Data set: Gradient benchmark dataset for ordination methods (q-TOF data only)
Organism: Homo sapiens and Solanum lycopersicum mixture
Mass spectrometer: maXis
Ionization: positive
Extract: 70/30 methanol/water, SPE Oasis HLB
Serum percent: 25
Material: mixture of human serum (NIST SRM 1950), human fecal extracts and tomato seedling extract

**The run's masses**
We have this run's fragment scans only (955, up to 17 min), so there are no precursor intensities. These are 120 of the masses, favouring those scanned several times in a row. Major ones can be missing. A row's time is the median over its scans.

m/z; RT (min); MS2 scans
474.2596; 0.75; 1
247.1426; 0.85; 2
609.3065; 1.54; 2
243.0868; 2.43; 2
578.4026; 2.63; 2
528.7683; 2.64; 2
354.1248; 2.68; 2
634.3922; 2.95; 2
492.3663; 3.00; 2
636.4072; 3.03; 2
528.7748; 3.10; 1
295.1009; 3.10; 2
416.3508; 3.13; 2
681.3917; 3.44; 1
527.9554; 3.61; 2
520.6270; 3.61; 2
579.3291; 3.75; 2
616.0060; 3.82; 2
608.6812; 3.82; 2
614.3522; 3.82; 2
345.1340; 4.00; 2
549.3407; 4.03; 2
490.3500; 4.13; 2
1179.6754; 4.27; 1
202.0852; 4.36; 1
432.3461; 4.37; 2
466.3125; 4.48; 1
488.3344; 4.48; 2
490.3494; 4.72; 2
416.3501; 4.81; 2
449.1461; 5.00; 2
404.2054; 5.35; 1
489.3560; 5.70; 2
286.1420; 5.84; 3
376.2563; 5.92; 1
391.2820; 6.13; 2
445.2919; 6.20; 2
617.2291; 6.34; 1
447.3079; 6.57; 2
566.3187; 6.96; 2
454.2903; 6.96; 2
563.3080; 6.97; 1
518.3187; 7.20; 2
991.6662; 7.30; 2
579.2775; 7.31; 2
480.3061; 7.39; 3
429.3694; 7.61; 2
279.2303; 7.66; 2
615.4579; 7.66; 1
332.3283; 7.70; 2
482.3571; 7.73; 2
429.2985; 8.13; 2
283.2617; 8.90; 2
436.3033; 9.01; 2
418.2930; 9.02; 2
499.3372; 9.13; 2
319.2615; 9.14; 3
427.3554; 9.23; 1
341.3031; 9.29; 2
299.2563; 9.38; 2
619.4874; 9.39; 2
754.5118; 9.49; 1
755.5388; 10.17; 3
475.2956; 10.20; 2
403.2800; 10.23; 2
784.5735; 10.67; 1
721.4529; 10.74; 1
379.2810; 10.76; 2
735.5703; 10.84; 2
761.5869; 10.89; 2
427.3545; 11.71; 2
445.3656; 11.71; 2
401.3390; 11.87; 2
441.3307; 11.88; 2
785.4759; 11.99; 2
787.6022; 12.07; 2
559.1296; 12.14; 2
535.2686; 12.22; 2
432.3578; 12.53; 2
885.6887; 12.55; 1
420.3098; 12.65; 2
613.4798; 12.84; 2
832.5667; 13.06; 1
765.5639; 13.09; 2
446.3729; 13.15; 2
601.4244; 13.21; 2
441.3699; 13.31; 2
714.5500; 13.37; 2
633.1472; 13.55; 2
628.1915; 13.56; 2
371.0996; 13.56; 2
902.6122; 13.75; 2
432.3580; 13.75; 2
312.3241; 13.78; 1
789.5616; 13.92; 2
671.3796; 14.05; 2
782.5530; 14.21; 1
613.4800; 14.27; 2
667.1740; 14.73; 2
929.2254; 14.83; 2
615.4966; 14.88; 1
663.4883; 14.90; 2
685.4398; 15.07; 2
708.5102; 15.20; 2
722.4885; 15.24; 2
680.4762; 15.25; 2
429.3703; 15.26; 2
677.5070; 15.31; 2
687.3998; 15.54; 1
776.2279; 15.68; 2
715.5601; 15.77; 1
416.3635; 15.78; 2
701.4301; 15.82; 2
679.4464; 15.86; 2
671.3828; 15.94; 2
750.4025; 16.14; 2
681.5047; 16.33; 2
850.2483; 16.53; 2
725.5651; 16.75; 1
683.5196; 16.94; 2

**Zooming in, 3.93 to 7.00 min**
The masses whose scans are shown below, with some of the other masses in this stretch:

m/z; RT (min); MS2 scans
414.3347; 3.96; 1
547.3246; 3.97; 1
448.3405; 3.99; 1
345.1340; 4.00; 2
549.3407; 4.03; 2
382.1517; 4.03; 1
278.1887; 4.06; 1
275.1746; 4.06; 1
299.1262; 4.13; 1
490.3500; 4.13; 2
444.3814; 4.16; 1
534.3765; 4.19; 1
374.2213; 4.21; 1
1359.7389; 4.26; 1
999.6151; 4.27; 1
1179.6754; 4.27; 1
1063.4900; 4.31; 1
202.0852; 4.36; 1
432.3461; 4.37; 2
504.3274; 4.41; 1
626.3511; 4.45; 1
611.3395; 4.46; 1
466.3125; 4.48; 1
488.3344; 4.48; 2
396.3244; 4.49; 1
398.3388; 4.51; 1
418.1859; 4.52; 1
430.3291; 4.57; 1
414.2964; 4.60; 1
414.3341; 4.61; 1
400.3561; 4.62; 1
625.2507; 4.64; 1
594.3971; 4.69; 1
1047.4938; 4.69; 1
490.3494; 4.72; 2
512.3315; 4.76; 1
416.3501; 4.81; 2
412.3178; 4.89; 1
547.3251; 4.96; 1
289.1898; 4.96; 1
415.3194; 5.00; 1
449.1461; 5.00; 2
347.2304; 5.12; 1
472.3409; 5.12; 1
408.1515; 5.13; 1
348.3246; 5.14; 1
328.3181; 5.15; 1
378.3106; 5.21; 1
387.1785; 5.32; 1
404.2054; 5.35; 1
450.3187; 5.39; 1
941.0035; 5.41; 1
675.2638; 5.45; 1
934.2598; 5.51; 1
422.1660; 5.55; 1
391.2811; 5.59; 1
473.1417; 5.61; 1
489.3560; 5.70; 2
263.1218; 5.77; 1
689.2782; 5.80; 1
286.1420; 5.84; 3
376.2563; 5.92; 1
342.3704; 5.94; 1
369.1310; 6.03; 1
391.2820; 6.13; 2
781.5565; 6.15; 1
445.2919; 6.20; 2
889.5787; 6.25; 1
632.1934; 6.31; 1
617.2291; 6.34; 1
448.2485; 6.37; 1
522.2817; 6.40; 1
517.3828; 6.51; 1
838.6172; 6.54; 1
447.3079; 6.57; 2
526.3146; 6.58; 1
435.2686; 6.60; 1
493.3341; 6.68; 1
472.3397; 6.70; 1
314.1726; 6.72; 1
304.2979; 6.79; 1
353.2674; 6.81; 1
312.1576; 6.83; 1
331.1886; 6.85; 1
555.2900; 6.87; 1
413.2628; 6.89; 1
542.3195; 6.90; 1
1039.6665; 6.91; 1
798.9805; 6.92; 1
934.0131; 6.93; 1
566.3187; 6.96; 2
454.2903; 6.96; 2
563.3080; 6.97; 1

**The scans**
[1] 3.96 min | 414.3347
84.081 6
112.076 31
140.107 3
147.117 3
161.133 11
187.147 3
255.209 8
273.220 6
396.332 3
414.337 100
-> Ion C27H44NO2+, likely [M+H]+ of C27H43NO2; structure open. Likely class: Steroids and steroid derivatives.
Peak formulas, by exact mass:
  414.337: C27H44NO2+ (precursor)
  187.147: C14H19+
  161.133: C12H17+
  147.117: C11H15+
  140.107: C8H14NO+
  112.076: C6H10NO+
  84.081: C5H10N+
Ranked candidates for C27H43NO2 [M+H]+:
  CC1C=CC2(NC1)OC1CC3C4CCC5CC(O)CCC5(C)C4CCC3(C)C1C2C (in silico) (0.16)
  CC1CNC2=C(C1)OC1CC3C4CCC5CC(O)CCC5(C)C4CCC3(C)C1C2C (0.10)
  CC1CN=C(C(C)C2CCC3C4CCC5CC(O)CCC5(C)C4CCC23C)C(=O)C1 (0.03)
  none of these (0.71)

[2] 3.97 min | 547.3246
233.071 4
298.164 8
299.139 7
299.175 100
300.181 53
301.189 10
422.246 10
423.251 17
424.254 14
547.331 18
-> Ion C32H43N4O4+, likely [M+H]+ of C32H42N4O4; structure open.
Peak formulas, by exact mass:
  547.331: C32H43N4O4+ (precursor)
  423.251: C27H35O4+
  422.246: C30H32NO+
  299.175: C18H23N2O2+
  299.139: C17H19N2O3+
  233.071: C15H9N2O+

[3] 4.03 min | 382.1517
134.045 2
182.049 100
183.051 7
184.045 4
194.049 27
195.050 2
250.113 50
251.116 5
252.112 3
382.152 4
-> [M+H]+ of C16H23N5O4S, probably CSc1nc(NCC=C(C)C)c2ncn(C3OC(CO)C(O)C3O)c2n1. Likely class: Purine nucleosides.
Peak formulas, by exact mass:
  382.152: C16H24N5O4S+ (precursor)
  250.113: C13H18N2OS+•
  194.049: C7H8N5S+
  182.049: C6H8N5S+
Ranked candidates for C16H23N5O4S [M+H]+:
  CSc1nc(NCC=C(C)C)c2ncn(C3OC(CO)C(O)C3O)c2n1 (0.74)
  none of these (0.26)

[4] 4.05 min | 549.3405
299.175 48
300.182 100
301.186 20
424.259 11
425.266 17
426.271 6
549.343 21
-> Ion C32H45N4O4+, likely [M+H]+ of C32H44N4O4; structure open. Likely class: Tetrapyrroles and derivatives. This scan alone may not settle the call.
Peak formulas, by exact mass:
  549.343: C32H45N4O4+ (precursor)
  425.266: C25H35N3O3+•
  424.259: C25H34N3O3+
  300.182: C18H24N2O2+•
  299.175: C18H23N2O2+

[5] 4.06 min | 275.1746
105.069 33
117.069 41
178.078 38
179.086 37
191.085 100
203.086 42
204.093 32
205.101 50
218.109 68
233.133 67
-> Low-mass fragments fit 117.069 C9H9+, 105.069 C8H9+.

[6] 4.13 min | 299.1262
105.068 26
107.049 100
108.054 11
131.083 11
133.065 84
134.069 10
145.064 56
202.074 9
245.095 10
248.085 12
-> Tentative composition C18H19O4+. This scan alone may not settle the call.
Peak formulas, by exact mass:
  245.095: C18H13O+ (loss of 3 H2O)
  145.064: C10H9O+
  133.065: C9H9O+
  107.049: C7H7O+

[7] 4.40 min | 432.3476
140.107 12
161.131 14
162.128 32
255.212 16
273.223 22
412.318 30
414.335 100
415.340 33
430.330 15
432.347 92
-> Low-mass fragments fit 162.128 C11H16N+, 140.107 C8H14NO+.

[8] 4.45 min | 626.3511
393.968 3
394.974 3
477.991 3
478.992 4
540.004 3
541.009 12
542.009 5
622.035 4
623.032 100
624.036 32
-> Ion formula C32H52NO11+; adduct and structure open. Much of the strong signal is not assigned to this ion.

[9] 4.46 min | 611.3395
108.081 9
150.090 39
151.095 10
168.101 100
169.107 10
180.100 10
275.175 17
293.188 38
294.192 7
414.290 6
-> Ion C33H47N4O7+, likely [M+H]+ of C33H46N4O7; structure open. Likely class: Tetrapyrroles and derivatives.
Peak formulas, by exact mass:
  414.290: C28H36N3+
  293.188: C19H23N3+•
  275.175: C16H23N2O2+
  168.101: C9H14NO2+
  150.090: C7H10N4+•
  108.081: C7H10N+

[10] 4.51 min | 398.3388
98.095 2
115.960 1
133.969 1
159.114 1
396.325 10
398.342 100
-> Ion formula C27H44NO+; adduct and structure open. This scan alone may not settle the call.

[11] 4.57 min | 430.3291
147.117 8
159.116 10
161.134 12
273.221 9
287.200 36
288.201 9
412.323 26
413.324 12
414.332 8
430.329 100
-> Ion formula C27H44NO3+; adduct and structure open.

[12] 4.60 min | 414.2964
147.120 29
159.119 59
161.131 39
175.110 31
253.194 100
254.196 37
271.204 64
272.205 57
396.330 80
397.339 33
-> Not annotated.

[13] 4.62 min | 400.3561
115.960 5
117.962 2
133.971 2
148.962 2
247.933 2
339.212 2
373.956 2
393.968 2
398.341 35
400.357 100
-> Tentative composition C27H46NO+. This scan alone may not settle the call.

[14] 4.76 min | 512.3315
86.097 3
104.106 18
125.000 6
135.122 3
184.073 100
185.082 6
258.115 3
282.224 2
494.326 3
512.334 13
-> Tentatively the lipid LPC 16:0;O (C24H50NO8P, [M+H]+).
Peak formulas, by exact mass:
  512.334: C24H51NO8P+ (precursor)
  184.073: C5H15NO4P+
  125.000: C2H6O4P+
  104.106: C5H14NO+

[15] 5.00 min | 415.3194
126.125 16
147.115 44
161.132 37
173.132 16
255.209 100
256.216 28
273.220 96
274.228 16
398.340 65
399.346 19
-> Ion C27H43O3+, likely [M+H]+ of C27H42O3; structure open.

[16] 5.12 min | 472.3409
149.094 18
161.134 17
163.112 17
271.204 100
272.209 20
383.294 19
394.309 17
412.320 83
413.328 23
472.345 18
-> Tentative composition C29H46NO4+. This scan alone may not settle the call.
Peak formulas, by exact mass:
  472.345: C29H46NO4+ (precursor)
  413.328: C27H43NO2+•
  412.320: C27H42NO2+ (loss of C2H4O2)
  394.309: C27H40NO+ (loss of C2H6O3)
  383.294: C26H39O2+ (loss of C3H7NO2)
  271.204: C19H27O+
  163.112: C11H15O+

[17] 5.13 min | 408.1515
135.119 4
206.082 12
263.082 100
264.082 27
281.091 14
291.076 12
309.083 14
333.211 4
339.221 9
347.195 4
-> Tentative composition C22H22N3O5+. This scan alone may not settle the call.
Peak formulas, by exact mass:
  291.076: C17H11N2O3+
  281.091: C16H13N2O3+
  263.082: C16H11N2O2+
Ranked candidates for C22H21N3O5 [M+H]+:
  CC(C)C(NC(=O)c1cc2c([nH]c3ccccc32)c(-c2ccc(CO)o2)n1)C(=O)O (in silico) (0.13)
  none of these (0.87)

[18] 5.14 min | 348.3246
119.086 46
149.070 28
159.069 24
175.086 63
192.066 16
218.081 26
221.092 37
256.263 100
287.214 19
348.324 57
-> Tentative composition C23H42NO+.

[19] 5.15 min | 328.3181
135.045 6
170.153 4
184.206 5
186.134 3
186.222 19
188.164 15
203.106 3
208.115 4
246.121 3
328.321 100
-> Ion formula C20H42NO2+; adduct and structure open. This scan alone may not settle the call.
Peak formulas, by exact mass:
  328.321: C20H42NO2+ (precursor)
  188.164: C10H22NO2+
  186.222: C12H28N+
  184.206: C12H26N+

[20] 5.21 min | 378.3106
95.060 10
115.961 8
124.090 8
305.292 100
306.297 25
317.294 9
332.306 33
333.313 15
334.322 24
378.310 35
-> Losses from the precursor: CO2 to 334.322, CH2O2 to 332.306.

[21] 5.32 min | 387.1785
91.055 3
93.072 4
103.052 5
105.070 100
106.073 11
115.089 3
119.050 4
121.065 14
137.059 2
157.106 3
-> Tentatively Cc1ccc(C2OC3COC(c4ccc(C)cc4)OC3C(C(O)CO)O2)cc1 or a related isomer (C22H26O6, [M+H]+).
Peak formulas, by exact mass:
  121.065: C8H9O+
  105.070: C8H9+
Ranked candidates for C22H26O6 [M+H]+:
  Cc1ccc(C2OC3COC(c4ccc(C)cc4)OC3C(C(O)CO)O2)cc1 (0.33)
  Cc1ccc(C2OCC(C3OC(c4ccc(C)cc4)OC3C(O)CO)O2)cc1 (0.05)
  Cc1ccc(C2OCC(C(O)C(O)C3COC(c4ccc(C)cc4)O3)O2)cc1 (0.04)
  none of these (0.58)

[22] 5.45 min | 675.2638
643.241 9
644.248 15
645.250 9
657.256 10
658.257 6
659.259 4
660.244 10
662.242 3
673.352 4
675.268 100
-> Losses from the precursor: H2O to 657.256, CH4O to 643.241. Tentative formulas, best first: C38H40N2NaO8+, score 0.50.

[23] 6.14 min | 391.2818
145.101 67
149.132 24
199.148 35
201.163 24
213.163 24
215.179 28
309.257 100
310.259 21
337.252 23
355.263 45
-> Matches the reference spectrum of 12-Ketolithocholic acid. Formula C24H38O4, ion [M+H]+, structure CC(CCC(=O)O)C1CCC2C3CCC4CC(O)CCC4(C)C3CC(=O)C12C.
Peak formulas, by exact mass:
  355.263: C24H35O2+ (loss of 2 H2O)
  337.252: C24H33O+ (loss of 3 H2O)
  309.257: C23H33+
  215.179: C16H23+
  213.163: C16H21+
  201.163: C15H21+
  199.148: C15H19+
  149.132: C11H17+
  145.101: C11H13+

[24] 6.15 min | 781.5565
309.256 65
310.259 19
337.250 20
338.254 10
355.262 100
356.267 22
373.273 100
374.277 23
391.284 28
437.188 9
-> Appears at about the same time as scan 23, and together they fit one molecule, C24H38O4, as [M+H]+ there and [2M+H]+ here. The ion is then C48H77O8+.
Peak formulas, by exact mass:
  391.284: C24H39O4+
  373.273: C24H37O3+
  355.262: C24H35O2+
  309.256: C23H33+

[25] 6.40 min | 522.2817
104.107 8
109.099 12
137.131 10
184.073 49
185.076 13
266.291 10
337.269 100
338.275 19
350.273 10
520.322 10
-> Tentative composition C24H45NO9P+. This scan alone may not settle the call.

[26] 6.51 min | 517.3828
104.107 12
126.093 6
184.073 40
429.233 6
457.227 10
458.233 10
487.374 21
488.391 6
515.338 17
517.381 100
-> Losses from the precursor: CH2O to 487.374. Low-mass fragments fit 104.107 C5H14NO+.

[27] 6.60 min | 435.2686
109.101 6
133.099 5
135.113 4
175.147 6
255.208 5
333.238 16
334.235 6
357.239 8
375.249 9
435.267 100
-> Losses from the precursor: C2H4O2 to 375.249, C6H12O6 to 255.208. Low-mass fragments fit 135.113 C5H15N2O2+, 109.101 C8H13+.

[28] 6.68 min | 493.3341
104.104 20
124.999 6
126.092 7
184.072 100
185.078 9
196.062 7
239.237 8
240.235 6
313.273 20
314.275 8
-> Losses from the precursor: C6H12O6 to 313.273. Low-mass fragments fit 126.092 C7H12NO+.

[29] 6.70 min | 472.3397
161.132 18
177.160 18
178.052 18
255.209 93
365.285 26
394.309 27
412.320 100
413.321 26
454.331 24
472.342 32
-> Ion formula C29H46NO4+; adduct and structure open. This scan alone may not settle the call.

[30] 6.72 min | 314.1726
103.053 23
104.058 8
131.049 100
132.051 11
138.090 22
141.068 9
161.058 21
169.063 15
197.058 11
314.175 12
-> Tentative composition C19H24NO3+. This scan alone may not settle the call.

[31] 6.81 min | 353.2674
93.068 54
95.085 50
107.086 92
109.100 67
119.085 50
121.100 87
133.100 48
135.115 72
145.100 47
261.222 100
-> Ion formula C21H37O4+; adduct and structure open. This scan alone may not settle the call.

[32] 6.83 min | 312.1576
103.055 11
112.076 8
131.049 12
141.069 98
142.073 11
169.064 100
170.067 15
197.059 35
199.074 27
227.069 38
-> Ion formula C19H22NO3+; adduct and structure open. Likely class: Benzodioxoles.
Peak formulas, by exact mass:
  227.069: C14H11O3+ (loss of C5H11N)
  197.059: C13H9O2+
  169.064: C12H9O+
  141.069: C11H9+
  131.049: C9H7O+
  112.076: C6H10NO+
  103.055: C8H7+

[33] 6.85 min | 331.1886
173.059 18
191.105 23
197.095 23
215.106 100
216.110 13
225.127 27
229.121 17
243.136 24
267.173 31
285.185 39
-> Neutral formula C20H26O4 ([M+H]+); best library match carnosol, SMILES CC(C)c1cc2c(c(O)c1O)C13CCCC(C)(C)C1CC2OC3=O.
Peak formulas, by exact mass:
  285.185: C19H25O2+ (loss of CH2O2)
  267.173: C19H23O+ (loss of CH2O2 + H2O)
  229.121: C15H17O2+
  225.127: C16H17O+
  215.106: C14H15O2+
  197.095: C14H13O+
  191.105: C12H15O2+
  173.059: C11H9O2+

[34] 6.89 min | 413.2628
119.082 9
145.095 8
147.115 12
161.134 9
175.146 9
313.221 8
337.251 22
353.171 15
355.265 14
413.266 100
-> Ion formula C24H38NaO4+; adduct and structure open. This scan alone may not settle the call.

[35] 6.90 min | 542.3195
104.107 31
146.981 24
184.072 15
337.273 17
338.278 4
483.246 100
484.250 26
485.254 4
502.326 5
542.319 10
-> Ion C26H50NNaO7P+, likely [M+Na]+ of C26H50NO7P; structure open. Likely class: Glycerophospholipids.
Peak formulas, by exact mass:
  542.319: C26H50NNaO7P+ (precursor)
  483.246: C23H41NaO7P+ (loss of C3H9N)
  337.273: C21H37O3+
  146.981: C2H5NaO4P+
  104.107: C5H14NO+

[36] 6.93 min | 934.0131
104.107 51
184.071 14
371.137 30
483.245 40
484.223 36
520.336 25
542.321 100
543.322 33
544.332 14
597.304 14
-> Low-mass fragments fit 104.107 C5H14NO+.

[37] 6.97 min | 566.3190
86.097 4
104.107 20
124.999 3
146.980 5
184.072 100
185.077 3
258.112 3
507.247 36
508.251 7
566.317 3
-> Ion formula C28H50NNaO7P+; adduct and structure open. Likely class: Glycerophospholipids.
Peak formulas, by exact mass:
  566.317: C28H50NNaO7P+ (precursor)
  507.247: C25H41NaO7P+ (loss of C3H9N)
  104.107: C5H14NO+
  86.097: C5H12N+

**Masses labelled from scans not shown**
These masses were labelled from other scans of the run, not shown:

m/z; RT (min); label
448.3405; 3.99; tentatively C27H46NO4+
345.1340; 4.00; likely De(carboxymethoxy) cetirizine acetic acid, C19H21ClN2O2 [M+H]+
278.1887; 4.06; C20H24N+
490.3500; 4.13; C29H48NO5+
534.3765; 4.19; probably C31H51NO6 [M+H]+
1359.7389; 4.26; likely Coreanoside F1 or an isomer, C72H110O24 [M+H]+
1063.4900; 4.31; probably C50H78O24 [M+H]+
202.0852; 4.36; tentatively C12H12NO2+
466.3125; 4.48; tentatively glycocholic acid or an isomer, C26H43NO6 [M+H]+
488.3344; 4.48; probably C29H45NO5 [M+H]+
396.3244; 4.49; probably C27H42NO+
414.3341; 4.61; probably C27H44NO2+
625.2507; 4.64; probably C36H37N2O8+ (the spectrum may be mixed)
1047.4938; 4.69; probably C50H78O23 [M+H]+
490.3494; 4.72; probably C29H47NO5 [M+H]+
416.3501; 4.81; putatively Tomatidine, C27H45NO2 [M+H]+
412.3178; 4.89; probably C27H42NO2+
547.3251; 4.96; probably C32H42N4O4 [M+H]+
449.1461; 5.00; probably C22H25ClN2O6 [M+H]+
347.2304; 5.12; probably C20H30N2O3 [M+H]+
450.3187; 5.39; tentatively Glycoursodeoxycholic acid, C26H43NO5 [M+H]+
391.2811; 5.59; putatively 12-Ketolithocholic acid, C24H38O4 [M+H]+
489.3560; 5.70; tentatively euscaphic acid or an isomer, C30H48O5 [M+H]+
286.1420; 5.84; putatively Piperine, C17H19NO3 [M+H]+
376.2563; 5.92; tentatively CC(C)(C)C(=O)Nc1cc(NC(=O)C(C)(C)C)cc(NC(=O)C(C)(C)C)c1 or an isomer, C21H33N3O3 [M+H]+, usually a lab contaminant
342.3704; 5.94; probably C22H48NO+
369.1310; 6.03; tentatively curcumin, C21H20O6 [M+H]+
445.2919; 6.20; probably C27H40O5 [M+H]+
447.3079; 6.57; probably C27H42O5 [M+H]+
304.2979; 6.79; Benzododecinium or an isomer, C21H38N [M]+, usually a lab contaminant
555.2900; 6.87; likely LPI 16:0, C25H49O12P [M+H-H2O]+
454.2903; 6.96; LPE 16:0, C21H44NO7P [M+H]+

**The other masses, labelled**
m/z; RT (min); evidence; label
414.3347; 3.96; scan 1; probably C27H43NO2 [M+H]+
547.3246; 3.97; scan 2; probably C32H42N4O4 [M+H]+
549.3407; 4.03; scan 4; probably C32H44N4O4 [M+H]+
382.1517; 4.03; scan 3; likely CSc1nc(NCC=C(C)C)c2ncn(C3OC(CO)C(O)C3O)c2n1, C16H23N5O4S [M+H]+
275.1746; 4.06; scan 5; not assigned
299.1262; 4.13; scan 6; tentatively C18H19O4+
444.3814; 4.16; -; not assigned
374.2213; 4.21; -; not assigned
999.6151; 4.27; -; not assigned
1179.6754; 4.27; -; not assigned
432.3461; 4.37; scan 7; not assigned
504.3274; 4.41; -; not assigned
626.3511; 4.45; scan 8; probably C32H52NO11+ (the spectrum may be mixed)
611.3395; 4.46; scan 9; probably C33H46N4O7 [M+H]+
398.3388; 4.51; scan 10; probably C27H44NO+
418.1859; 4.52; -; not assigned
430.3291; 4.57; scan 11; probably C27H44NO3+
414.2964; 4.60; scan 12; not assigned
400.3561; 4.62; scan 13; tentatively C27H46NO+
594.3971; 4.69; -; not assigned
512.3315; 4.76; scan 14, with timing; tentatively LPC 16:0;O, C24H50NO8P [M+H]+, though it may just be [M+Na]+ of the molecule that gives 490.3494 (C29H47NO5)
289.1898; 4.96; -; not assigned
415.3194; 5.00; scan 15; probably C27H42O3 [M+H]+
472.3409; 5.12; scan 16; tentatively C29H46NO4+
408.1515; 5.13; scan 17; tentatively C22H22N3O5+
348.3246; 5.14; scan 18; tentatively C23H42NO+
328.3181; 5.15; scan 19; probably C20H42NO2+
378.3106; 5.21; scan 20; not assigned
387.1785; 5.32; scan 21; tentatively Cc1ccc(C2OC3COC(c4ccc(C)cc4)OC3C(C(O)CO)O2)cc1 or an isomer, C22H26O6 [M+H]+
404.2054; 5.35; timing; probably [M+NH4]+ of the molecule that gives 387.1785 (C22H26O6)
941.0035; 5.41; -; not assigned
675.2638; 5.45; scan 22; not assigned
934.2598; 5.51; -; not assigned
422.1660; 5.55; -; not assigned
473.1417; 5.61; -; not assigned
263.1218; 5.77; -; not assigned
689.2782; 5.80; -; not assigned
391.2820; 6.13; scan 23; putatively 12-Ketolithocholic acid, C24H38O4 [M+H]+
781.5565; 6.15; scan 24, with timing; probably [2M+H]+ of the molecule that gives 391.2820 (putatively 12-Ketolithocholic acid)
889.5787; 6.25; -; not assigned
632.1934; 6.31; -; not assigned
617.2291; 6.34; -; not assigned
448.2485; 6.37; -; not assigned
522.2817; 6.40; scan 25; tentatively C24H45NO9P+
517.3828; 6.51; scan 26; not assigned
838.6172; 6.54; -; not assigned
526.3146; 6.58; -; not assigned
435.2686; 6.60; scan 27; not assigned
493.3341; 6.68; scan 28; not assigned
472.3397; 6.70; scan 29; probably C29H46NO4+
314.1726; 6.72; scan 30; tentatively C19H24NO3+
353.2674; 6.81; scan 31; probably C21H37O4+
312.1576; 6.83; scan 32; C19H22NO3+
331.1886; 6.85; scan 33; putatively carnosol, C20H26O4 [M+H]+
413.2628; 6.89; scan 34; probably C24H38NaO4+
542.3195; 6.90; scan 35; probably C26H50NO7P [M+Na]+
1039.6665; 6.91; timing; probably [2M+H]+ of the molecule that gives 542.3195 (C26H50NO7P)
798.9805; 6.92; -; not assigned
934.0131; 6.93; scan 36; not assigned
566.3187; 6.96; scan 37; C28H50NNaO7P+
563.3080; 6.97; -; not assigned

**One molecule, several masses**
- At 5.32 min, 2 masses probably come from one molecule, tentatively Cc1ccc(C2OC3COC(c4ccc(C)cc4)OC3C(C(O)CO)O2)cc1 or an isomer (C22H26O6): 387.1785 [M+H]+ and 404.2054 [M+NH4]+.
- At 6.13 min, 2 masses probably come from one molecule, putatively 12-Ketolithocholic acid (C24H38O4): 391.2820 [M+H]+ and 781.5565 [2M+H]+.
- At 6.90 min, 2 masses probably come from one molecule, C26H50NO7P: 542.3195 [M+Na]+ and 1039.6665 [2M+H]+.